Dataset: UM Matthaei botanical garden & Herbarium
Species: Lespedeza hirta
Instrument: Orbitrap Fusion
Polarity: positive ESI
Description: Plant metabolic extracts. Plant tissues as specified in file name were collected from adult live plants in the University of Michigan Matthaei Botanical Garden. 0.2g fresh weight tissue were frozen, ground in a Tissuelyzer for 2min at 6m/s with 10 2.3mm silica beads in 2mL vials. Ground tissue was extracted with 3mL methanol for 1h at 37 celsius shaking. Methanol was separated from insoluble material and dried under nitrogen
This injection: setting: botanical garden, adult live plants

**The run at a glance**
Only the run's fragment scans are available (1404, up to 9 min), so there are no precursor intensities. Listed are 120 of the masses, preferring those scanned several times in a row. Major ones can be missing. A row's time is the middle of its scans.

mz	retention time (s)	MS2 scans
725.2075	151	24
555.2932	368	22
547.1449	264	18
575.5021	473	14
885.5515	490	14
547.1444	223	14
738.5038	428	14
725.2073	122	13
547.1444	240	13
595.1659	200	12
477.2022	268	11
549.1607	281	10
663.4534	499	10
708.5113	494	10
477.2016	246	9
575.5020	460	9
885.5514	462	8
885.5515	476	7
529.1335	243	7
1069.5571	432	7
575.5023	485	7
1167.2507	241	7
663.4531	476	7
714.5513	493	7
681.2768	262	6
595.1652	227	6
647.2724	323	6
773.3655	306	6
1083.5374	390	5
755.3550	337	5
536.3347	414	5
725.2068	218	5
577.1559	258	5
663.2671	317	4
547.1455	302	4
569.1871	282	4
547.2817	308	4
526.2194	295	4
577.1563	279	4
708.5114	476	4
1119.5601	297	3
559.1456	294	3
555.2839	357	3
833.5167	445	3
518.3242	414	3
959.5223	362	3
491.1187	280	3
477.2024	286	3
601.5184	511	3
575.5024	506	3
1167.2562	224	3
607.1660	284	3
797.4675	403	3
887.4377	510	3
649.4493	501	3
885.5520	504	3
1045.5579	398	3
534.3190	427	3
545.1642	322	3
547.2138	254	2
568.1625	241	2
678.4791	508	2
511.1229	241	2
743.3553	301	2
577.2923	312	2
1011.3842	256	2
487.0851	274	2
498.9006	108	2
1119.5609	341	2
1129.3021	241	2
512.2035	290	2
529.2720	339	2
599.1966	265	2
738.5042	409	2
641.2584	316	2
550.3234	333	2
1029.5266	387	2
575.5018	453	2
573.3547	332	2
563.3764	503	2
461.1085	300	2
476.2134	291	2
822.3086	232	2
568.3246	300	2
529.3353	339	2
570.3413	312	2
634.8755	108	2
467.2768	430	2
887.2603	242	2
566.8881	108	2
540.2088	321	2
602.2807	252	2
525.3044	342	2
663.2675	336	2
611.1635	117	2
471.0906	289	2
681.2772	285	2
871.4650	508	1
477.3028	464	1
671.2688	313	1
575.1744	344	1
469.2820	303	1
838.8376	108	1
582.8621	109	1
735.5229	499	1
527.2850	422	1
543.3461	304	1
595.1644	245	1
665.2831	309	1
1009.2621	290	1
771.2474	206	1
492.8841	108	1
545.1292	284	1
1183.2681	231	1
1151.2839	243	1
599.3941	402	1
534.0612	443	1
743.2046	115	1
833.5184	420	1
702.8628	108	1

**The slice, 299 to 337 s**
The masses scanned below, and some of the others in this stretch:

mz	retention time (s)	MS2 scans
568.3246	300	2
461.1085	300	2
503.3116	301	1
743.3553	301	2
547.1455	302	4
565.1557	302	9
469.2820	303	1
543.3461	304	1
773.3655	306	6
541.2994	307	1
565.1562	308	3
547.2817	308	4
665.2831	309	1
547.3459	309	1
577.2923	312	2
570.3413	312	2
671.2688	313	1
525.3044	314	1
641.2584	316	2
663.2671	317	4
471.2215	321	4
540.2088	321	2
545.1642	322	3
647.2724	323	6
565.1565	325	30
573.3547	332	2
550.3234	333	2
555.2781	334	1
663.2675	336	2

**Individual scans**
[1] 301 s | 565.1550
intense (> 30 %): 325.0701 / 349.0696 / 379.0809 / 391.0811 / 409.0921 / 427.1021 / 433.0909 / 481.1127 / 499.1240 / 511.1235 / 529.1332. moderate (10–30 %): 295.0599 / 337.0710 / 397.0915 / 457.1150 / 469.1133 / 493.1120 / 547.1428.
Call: Putatively Isoschaftoside (C26H28O14, [M+H]+): O=c1cc(-c2ccc(O)cc2)oc2c(C3OC(CO)C(O)C(O)C3O)c(O)c(C3OCC(O)C(O)C3O)c(O)c12. (Phenylpropanoids and polyketides > Flavonoids).
Fragment ions:
295.0599: C17H11O5+
325.0701: C18H13O6+
337.0710: C19H13O6+
397.0915: C21H17O8+
427.1021: C22H19O9+
433.0909: C24H17O8+
469.1133: C24H21O10+
481.1127: C25H21O10+
493.1120: C26H21O10+
499.1240: C25H23O11+
511.1235: C26H23O11+ (loss of 3 H2O)
529.1332: C26H25O12+ (loss of 2 H2O)

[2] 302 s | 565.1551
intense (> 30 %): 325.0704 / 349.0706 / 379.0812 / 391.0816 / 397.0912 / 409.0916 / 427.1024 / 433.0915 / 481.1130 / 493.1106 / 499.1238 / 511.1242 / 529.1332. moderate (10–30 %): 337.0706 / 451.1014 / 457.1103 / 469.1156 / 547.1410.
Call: [M+H]+, C26H28O14, O=c1cc(-c2ccc(O)cc2)oc2c(C3OC(CO)C(O)C(O)C3O)c(O)c(C3OCC(O)C(O)C3O)c(O)c12, Isoschaftoside [level 2] Ambiguous: Schaftoside (O=c1cc(-c2ccc(O)cc2)oc2c(C3OCC(O)C(O)C3O)c(O)c(C3OC(CO)C(O)C(O)C3O)c(O)c12) fits too. Compound class: Phenylpropanoids and polyketides > Flavonoids.
Fragment ions:
325.0704: C18H13O6+
337.0706: C19H13O6+
397.0912: C21H17O8+
427.1024: C22H19O9+
433.0915: C24H17O8+
451.1014: C24H19O9+
481.1130: C25H21O10+
499.1238: C25H23O11+
511.1242: C26H23O11+ (loss of 3 H2O)
529.1332: C26H25O12+ (loss of 2 H2O)

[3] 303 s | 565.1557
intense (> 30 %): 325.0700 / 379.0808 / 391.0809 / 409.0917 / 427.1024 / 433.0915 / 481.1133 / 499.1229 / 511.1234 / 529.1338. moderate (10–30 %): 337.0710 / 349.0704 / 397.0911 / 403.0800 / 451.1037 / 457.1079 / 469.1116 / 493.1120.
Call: [M+H]+, C26H28O14, c1(-c2ccc(O)cc2)cc(=O)c2c(O)c(C3OCC(O)C(O)C3O)c(O)c(C3OC(CO)C(O)C(O)C3O)c2o1, Isoschaftoside [level 2] The spectrum does not separate it from Schaftoside (O=c1cc(-c2ccc(O)cc2)oc2c(C3OCC(O)C(O)C3O)c(O)c(C3OC(CO)C(O)C(O)C3O)c(O)c12). Belongs to Flavonoids.
Fragment ions:
325.0700: C18H13O6+
337.0710: C19H13O6+
397.0911: C21H17O8+
427.1024: C22H19O9+
433.0915: C24H17O8+
451.1037: C24H19O9+
469.1116: C24H21O10+
481.1133: C25H21O10+
493.1120: C26H21O10+
499.1229: C25H23O11+
511.1234: C26H23O11+ (loss of 3 H2O)
529.1338: C26H25O12+ (loss of 2 H2O)

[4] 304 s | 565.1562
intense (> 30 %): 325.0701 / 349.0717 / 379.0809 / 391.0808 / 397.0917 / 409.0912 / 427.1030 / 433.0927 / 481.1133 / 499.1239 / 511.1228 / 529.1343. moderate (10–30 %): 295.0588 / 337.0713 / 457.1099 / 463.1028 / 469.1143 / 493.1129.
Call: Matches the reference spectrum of Isoschaftoside. Formula C26H28O14, ion [M+H]+, structure O=c1cc(-c2ccc(O)cc2)oc2c(C3OC(CO)C(O)C(O)C3O)c(O)c(C3OCC(O)C(O)C3O)c(O)c12. Ambiguous: Schaftoside (O=c1cc(-c2ccc(O)cc2)oc2c(C3OCC(O)C(O)C3O)c(O)c(C3OC(CO)C(O)C(O)C3O)c(O)c12) fits too. Class: Phenylpropanoids and polyketides / Flavonoids.
Fragment ions:
325.0701: C18H13O6+
337.0713: C19H13O6+
397.0917: C21H17O8+
427.1030: C22H19O9+
433.0927: C24H17O8+
463.1028: C25H19O9+
469.1143: C24H21O10+
481.1133: C25H21O10+
493.1129: C26H21O10+
499.1239: C25H23O11+
511.1228: C26H23O11+ (loss of 3 H2O)
529.1343: C26H25O12+ (loss of 2 H2O)

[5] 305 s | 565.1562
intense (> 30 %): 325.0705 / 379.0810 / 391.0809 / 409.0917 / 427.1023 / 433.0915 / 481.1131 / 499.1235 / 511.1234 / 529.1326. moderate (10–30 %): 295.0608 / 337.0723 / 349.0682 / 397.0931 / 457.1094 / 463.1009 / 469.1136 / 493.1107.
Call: Isoschaftoside, C26H28O14, [M+H]+, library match (level 2). SMILES O=c1cc(-c2ccc(O)cc2)oc2c(C3OC(CO)C(O)C(O)C3O)c(O)c(C3OCC(O)C(O)C3O)c(O)c12 Could also be Schaftoside (O=c1cc(-c2ccc(O)cc2)oc2c(C3OCC(O)C(O)C3O)c(O)c(C3OC(CO)C(O)C(O)C3O)c(O)c12). (Phenylpropanoids and polyketides / Flavonoids).
Fragment ions:
295.0608: C17H11O5+
325.0705: C18H13O6+
337.0723: C19H13O6+
397.0931: C21H17O8+
427.1023: C22H19O9+
433.0915: C24H17O8+
469.1136: C24H21O10+
481.1131: C25H21O10+
499.1235: C25H23O11+
511.1234: C26H23O11+ (loss of 3 H2O)
529.1326: C26H25O12+ (loss of 2 H2O)

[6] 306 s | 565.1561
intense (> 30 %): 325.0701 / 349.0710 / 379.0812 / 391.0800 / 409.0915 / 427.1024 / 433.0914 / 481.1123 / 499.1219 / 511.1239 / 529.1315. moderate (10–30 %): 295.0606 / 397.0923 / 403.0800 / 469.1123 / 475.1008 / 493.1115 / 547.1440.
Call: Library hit: Isoschaftoside; C26H28O14; [M+H]+; O=c1cc(-c2ccc(O)cc2)oc2c(C3OC(CO)C(O)C(O)C3O)c(O)c(C3OCC(O)C(O)C3O)c(O)c12. Ambiguous: Schaftoside (O=c1cc(-c2ccc(O)cc2)oc2c(C3OCC(O)C(O)C3O)c(O)c(C3OC(CO)C(O)C(O)C3O)c(O)c12) fits too. (Flavonoids).
Fragment ions:
295.0606: C17H11O5+
325.0701: C18H13O6+
397.0923: C21H17O8+
427.1024: C22H19O9+
433.0914: C24H17O8+
469.1123: C24H21O10+
481.1123: C25H21O10+
493.1115: C26H21O10+
511.1239: C26H23O11+ (loss of 3 H2O)

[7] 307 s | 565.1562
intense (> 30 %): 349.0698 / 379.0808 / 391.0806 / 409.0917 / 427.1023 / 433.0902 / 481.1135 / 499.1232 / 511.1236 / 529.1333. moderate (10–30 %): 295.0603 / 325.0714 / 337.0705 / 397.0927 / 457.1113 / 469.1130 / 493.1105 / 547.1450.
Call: C26H28O14, seen as [M+H]+. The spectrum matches Isoschaftoside, O=c1cc(-c2ccc(O)cc2)oc2c(C3OC(CO)C(O)C(O)C3O)c(O)c(C3OCC(O)C(O)C3O)c(O)c12 (MSI level 2). The spectrum does not separate it from Schaftoside (O=c1cc(-c2ccc(O)cc2)oc2c(C3OCC(O)C(O)C3O)c(O)c(C3OC(CO)C(O)C(O)C3O)c(O)c12). (Phenylpropanoids and polyketides > Flavonoids).
Fragment ions:
295.0603: C17H11O5+
325.0714: C18H13O6+
337.0705: C19H13O6+
397.0927: C21H17O8+
427.1023: C22H19O9+
469.1130: C24H21O10+
481.1135: C25H21O10+
499.1232: C25H23O11+
511.1236: C26H23O11+ (loss of 3 H2O)
529.1333: C26H25O12+ (loss of 2 H2O)

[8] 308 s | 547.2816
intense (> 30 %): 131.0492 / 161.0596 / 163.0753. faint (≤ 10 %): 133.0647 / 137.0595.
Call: Ranked ion formulas (unconfirmed): C30H44O7P+, score 0.70. If right, neutral C30H43O7P, [M+H]+. Assuming C30H44O7P+: fragment formulas: 163.0753 C10H11O2+, 161.0596 C10H9O2+, 137.0595 C8H9O2+, 133.0647 C9H9O+, 131.0492 C9H7O+.

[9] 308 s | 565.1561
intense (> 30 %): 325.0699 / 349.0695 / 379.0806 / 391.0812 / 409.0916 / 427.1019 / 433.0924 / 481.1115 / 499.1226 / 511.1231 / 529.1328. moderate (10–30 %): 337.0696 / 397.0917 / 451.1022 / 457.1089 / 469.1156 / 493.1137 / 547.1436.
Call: Putatively Isoschaftoside (C26H28O14, [M+H]+): O=c1cc(-c2ccc(O)cc2)oc2c(C3OC(CO)C(O)C(O)C3O)c(O)c(C3OCC(O)C(O)C3O)c(O)c12 The spectrum does not separate it from Schaftoside (O=c1cc(-c2ccc(O)cc2)oc2c(C3OCC(O)C(O)C3O)c(O)c(C3OC(CO)C(O)C(O)C3O)c(O)c12). Compound class: Flavonoids.
Fragment ions:
325.0699: C18H13O6+
397.0917: C21H17O8+
427.1019: C22H19O9+
433.0924: C24H17O8+
451.1022: C24H19O9+
493.1137: C26H21O10+
499.1226: C25H23O11+
511.1231: C26H23O11+ (loss of 3 H2O)
529.1328: C26H25O12+ (loss of 2 H2O)

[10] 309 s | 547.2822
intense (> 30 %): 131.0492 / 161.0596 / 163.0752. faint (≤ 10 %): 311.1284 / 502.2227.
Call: Ranked ion formulas (unconfirmed): C29H43N2O6S+, score 0.08.

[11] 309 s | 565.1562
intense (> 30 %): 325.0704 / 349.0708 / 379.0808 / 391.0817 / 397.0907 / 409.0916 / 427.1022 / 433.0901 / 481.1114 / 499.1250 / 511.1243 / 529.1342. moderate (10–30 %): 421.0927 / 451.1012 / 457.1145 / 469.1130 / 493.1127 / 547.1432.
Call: Neutral formula C26H28O14 ([M+H]+); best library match Isoschaftoside, SMILES O=c1cc(-c2ccc(O)cc2)oc2c(C3OC(CO)C(O)C(O)C3O)c(O)c(C3OCC(O)C(O)C3O)c(O)c12. The spectrum does not separate it from Schaftoside (O=c1cc(-c2ccc(O)cc2)oc2c(C3OCC(O)C(O)C3O)c(O)c(C3OC(CO)C(O)C(O)C3O)c(O)c12). (Flavonoids).
Fragment ions:
325.0704: C18H13O6+
397.0907: C21H17O8+
421.0927: C23H17O8+
427.1022: C22H19O9+
451.1012: C24H19O9+
469.1130: C24H21O10+
493.1127: C26H21O10+
499.1250: C25H23O11+
511.1243: C26H23O11+ (loss of 3 H2O)
529.1342: C26H25O12+ (loss of 2 H2O)

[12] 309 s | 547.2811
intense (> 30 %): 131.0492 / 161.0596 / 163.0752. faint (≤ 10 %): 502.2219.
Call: Ranked ion formulas (unconfirmed): C32H39N2O6+, score 0.14.

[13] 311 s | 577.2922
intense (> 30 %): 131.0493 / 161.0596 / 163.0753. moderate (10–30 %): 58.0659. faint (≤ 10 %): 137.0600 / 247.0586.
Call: Ranked ion formulas (unconfirmed): C28H46N2NaO7S+, score 0.10. Small ions: 137.0600 C8H9O2+.

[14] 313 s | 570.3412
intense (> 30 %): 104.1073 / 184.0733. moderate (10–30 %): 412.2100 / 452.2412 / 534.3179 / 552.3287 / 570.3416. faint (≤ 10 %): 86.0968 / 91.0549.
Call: A weak lead: LPC 18:1;O3, C26H52NO10P, [M+H]+. Confidence 0.94.
Fragment ions:
86.0968: C5H12N+
91.0549: C7H7+
104.1073: C5H14NO+
184.0733: C5H15NO4P+
412.2100: C17H35NO8P+
452.2412: C20H39NO8P+
534.3179: C26H49NO8P+ (loss of 2 H2O)
552.3287: C26H51NO9P+ (loss of H2O)
570.3416: precursor

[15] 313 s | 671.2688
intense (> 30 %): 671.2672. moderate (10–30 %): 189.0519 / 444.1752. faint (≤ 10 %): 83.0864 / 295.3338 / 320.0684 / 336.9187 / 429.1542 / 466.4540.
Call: Likely formula C33H44O13 ([M+Na]+, ion C33H44NaO13+). Confidence 0.91.
Fragment ions:
83.0864: C6H11+
189.0519: C9H10NaO3+
320.0684: C19H12O5+•
429.1542: C23H25O8+
444.1752: C22H29NaO8+•
671.2672: precursor

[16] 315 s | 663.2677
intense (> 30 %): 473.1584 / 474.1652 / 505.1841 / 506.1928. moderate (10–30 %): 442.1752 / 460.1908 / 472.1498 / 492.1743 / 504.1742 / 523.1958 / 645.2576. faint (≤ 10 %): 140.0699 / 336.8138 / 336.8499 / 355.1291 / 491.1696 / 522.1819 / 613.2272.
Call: Tentative composition C34H39N4O10+. Confidence 0.50.
Fragment ions:
140.0699: C7H10NO2+
355.1291: C19H19N2O5+
442.1752: C26H24N3O4+
460.1908: C31H26NO3+
472.1498: C26H22N3O6+
474.1652: C26H24N3O6+
491.1696: C28H27O8+
492.1743: C23H28N2O10+•
504.1742: C24H28N2O10+•
506.1928: C27H28N3O7+
523.1958: C29H31O9+
645.2576: C34H37N4O9+ (loss of H2O)

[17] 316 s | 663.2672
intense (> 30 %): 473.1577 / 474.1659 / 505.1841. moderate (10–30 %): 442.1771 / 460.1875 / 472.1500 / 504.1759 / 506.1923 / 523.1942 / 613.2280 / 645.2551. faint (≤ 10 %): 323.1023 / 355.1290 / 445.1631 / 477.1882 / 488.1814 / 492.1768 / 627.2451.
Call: Tentative composition C34H39N4O10+. Confidence 0.50.
Fragment ions:
323.1023: C18H15N2O4+
355.1290: C19H19N2O5+
442.1771: C26H24N3O4+
460.1875: C26H26N3O5+
472.1500: C26H22N3O6+
473.1577: C23H25N2O9+
474.1659: C26H24N3O6+
477.1882: C23H29N2O9+
488.1814: C27H26N3O6+
492.1768: C26H26N3O7+
504.1759: C27H26N3O7+
506.1923: C27H28N3O7+
523.1942: C27H29N3O8+•
613.2280: C33H33N4O8+
627.2451: C34H35N4O8+ (loss of 2 H2O)
645.2551: C34H37N4O9+ (loss of H2O)

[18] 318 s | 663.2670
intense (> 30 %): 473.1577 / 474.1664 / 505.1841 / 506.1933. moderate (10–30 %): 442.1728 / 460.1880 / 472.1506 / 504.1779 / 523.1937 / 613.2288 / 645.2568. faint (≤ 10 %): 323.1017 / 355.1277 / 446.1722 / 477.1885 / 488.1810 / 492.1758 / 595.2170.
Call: Tentative composition C34H39N4O10+. Confidence 0.50.
Fragment ions:
323.1017: C18H15N2O4+
442.1728: C20H28NO10+
446.1722: C25H24N3O5+
460.1880: C26H26N3O5+
472.1506: C26H22N3O6+
473.1577: C23H25N2O9+
474.1664: C26H24N3O6+
477.1885: C23H29N2O9+
488.1810: C27H26N3O6+
492.1758: C26H26N3O7+
504.1779: C27H26N3O7+
506.1933: C27H28N3O7+
523.1937: C27H29N3O8+•
613.2288: C33H33N4O8+
645.2568: C34H37N4O9+ (loss of H2O)

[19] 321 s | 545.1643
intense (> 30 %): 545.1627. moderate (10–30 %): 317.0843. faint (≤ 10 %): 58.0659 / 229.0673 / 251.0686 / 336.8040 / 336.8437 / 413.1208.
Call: Likely formula C25H30O12 ([M+Na]+, ion C25H30NaO12+). Confidence 0.98. Class: Benzene and substituted derivatives.
Fragment ions:
251.0686: C14H12NaO3+
317.0843: C11H18NaO9+
413.1208: C20H22NaO8+
545.1627: precursor

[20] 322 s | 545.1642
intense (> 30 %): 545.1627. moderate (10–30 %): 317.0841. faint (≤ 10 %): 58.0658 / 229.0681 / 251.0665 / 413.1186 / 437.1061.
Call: Likely formula C25H30O12 ([M+Na]+, ion C25H30NaO12+). This scan alone may not settle the call. Confidence 0.87.
Fragment ions:
229.0681: C8H14NaO6+
317.0841: C11H18NaO9+
437.1061: C18H22NaO11+
545.1627: precursor

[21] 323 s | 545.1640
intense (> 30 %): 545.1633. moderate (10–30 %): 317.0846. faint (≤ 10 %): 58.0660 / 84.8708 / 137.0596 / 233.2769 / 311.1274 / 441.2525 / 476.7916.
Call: Likely formula C25H30O12 ([M+Na]+, ion C25H30NaO12+). This scan alone may not settle the call. Confidence 0.89.
Fragment ions:
137.0596: C8H9O2+
311.1274: C19H19O4+
317.0846: C11H18NaO9+
545.1633: precursor

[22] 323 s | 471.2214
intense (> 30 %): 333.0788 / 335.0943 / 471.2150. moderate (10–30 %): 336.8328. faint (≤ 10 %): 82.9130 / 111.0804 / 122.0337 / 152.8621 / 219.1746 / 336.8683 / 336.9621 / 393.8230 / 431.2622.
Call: Ranked ion formulas (unconfirmed): C21H36NaO10+, score 0.09. Small ions: 111.0804 C7H11O+.

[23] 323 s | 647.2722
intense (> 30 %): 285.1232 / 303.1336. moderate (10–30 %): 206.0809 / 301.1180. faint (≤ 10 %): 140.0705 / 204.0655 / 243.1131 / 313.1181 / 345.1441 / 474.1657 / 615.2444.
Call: Ranked ion formulas (unconfirmed): C37H40N2NaO7+, score 0.30. Small ions: 140.0705 C7H10NO2+.

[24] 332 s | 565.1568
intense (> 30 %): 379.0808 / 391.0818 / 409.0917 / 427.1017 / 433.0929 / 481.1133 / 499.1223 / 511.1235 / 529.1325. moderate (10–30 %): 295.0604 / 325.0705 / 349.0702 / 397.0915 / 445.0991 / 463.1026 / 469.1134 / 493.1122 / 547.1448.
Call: Level 2: Isoschaftoside | C26H28O14 | [M+H]+ | O=c1cc(-c2ccc(O)cc2)oc2c(C3OC(CO)C(O)C(O)C3O)c(O)c(C3OCC(O)C(O)C3O)c(O)c12 The isomer Schaftoside (O=c1cc(-c2ccc(O)cc2)oc2c(C3OCC(O)C(O)C3O)c(O)c(C3OC(CO)C(O)C(O)C3O)c(O)c12) fits about as well. Compound class: Phenylpropanoids and polyketides > Flavonoids.
Fragment ions:
295.0604: C17H11O5+
325.0705: C18H13O6+
397.0915: C21H17O8+
427.1017: C22H19O9+
433.0929: C24H17O8+
445.0991: C18H21O13+
463.1026: C25H19O9+
469.1134: C24H21O10+
481.1133: C25H21O10+
493.1122: C26H21O10+
499.1223: C25H23O11+
511.1235: C26H23O11+ (loss of 3 H2O)
529.1325: C26H25O12+ (loss of 2 H2O)

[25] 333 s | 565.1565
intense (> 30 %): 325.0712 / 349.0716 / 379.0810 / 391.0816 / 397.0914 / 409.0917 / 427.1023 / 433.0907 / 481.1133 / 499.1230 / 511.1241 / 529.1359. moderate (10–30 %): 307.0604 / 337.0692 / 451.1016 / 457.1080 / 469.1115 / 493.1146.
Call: Putatively Isoschaftoside (C26H28O14, [M+H]+): O=c1cc(-c2ccc(O)cc2)oc2c(C3OC(CO)C(O)C(O)C3O)c(O)c(C3OCC(O)C(O)C3O)c(O)c12 Alternative with the same formula: Schaftoside (O=c1cc(-c2ccc(O)cc2)oc2c(C3OCC(O)C(O)C3O)c(O)c(C3OC(CO)C(O)C(O)C3O)c(O)c12). Class: Flavonoids.
Fragment ions:
307.0604: C18H11O5+
325.0712: C18H13O6+
397.0914: C21H17O8+
427.1023: C22H19O9+
433.0907: C24H17O8+
451.1016: C24H19O9+
481.1133: C25H21O10+
493.1146: C26H21O10+
499.1230: C25H23O11+
511.1241: C26H23O11+ (loss of 3 H2O)
529.1359: C26H25O12+ (loss of 2 H2O)

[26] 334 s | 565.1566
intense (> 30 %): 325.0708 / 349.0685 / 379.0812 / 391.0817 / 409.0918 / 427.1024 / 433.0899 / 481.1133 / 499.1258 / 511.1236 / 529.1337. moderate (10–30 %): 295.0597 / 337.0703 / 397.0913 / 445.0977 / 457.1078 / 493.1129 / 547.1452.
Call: Level 2: Isoschaftoside | C26H28O14 | [M+H]+ | O=c1cc(-c2ccc(O)cc2)oc2c(C3OC(CO)C(O)C(O)C3O)c(O)c(C3OCC(O)C(O)C3O)c(O)c12 Alternative with the same formula: Schaftoside (O=c1cc(-c2ccc(O)cc2)oc2c(C3OCC(O)C(O)C3O)c(O)c(C3OC(CO)C(O)C(O)C3O)c(O)c12). (Flavonoids).
Fragment ions:
295.0597: C17H11O5+
325.0708: C18H13O6+
337.0703: C19H13O6+
397.0913: C21H17O8+
427.1024: C22H19O9+
445.0977: C18H21O13+
481.1133: C25H21O10+
493.1129: C26H21O10+
499.1258: C25H23O11+
511.1236: C26H23O11+ (loss of 3 H2O)
529.1337: C26H25O12+ (loss of 2 H2O)

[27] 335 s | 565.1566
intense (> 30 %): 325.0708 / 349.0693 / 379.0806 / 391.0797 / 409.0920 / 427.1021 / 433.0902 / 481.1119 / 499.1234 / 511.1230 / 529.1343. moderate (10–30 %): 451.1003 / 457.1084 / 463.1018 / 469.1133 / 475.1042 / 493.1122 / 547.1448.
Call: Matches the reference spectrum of Isoschaftoside. Formula C26H28O14, ion [M+H]+, structure O=c1cc(-c2ccc(O)cc2)oc2c(C3OC(CO)C(O)C(O)C3O)c(O)c(C3OCC(O)C(O)C3O)c(O)c12. Alternative with the same formula: Schaftoside (O=c1cc(-c2ccc(O)cc2)oc2c(C3OCC(O)C(O)C3O)c(O)c(C3OC(CO)C(O)C(O)C3O)c(O)c12). Class: Phenylpropanoids and polyketides > Flavonoids.
Fragment ions:
325.0708: C18H13O6+
427.1021: C22H19O9+
463.1018: C25H19O9+
469.1133: C24H21O10+
475.1042: C26H19O9+
481.1119: C25H21O10+
493.1122: C26H21O10+
499.1234: C25H23O11+
511.1230: C26H23O11+ (loss of 3 H2O)
529.1343: C26H25O12+ (loss of 2 H2O)

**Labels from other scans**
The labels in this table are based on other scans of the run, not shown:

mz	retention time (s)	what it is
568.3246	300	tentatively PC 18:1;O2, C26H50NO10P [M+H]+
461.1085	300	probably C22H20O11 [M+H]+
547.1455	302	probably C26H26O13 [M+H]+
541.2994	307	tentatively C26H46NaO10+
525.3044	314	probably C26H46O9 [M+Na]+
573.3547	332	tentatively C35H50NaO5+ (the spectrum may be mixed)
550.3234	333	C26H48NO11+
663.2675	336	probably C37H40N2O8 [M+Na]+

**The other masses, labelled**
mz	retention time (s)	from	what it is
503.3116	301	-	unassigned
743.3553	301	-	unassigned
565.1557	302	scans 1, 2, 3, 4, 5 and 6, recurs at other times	putatively Isoschaftoside, C26H28O14 [M+H]+ (perhaps background, or a peak's tail)
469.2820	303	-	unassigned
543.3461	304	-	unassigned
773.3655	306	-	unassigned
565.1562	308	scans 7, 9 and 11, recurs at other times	putatively Isoschaftoside or an isomer, C26H28O14 [M+H]+ (perhaps background, or a peak's tail)
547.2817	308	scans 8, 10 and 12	unassigned
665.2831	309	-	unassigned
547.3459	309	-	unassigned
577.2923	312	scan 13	unassigned
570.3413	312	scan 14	tentatively LPC 18:1;O3, C26H52NO10P [M+H]+
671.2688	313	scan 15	probably C33H44O13 [M+Na]+
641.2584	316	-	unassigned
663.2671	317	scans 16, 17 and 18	tentatively C34H39N4O10+
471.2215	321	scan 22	unassigned
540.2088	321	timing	probably [M+NH4]+ of the molecule that gives 545.1642 (C25H30O12)
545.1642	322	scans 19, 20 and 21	probably C25H30O12 [M+Na]+
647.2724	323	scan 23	unassigned
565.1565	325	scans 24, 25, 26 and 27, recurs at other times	putatively Isoschaftoside or an isomer, C26H28O14 [M+H]+ (perhaps background, or a peak's tail)
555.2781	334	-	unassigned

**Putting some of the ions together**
- At 322 s, 2 masses probably come from one molecule, C25H30O12: 545.1642 [M+Na]+ and 540.2088 [M+NH4]+.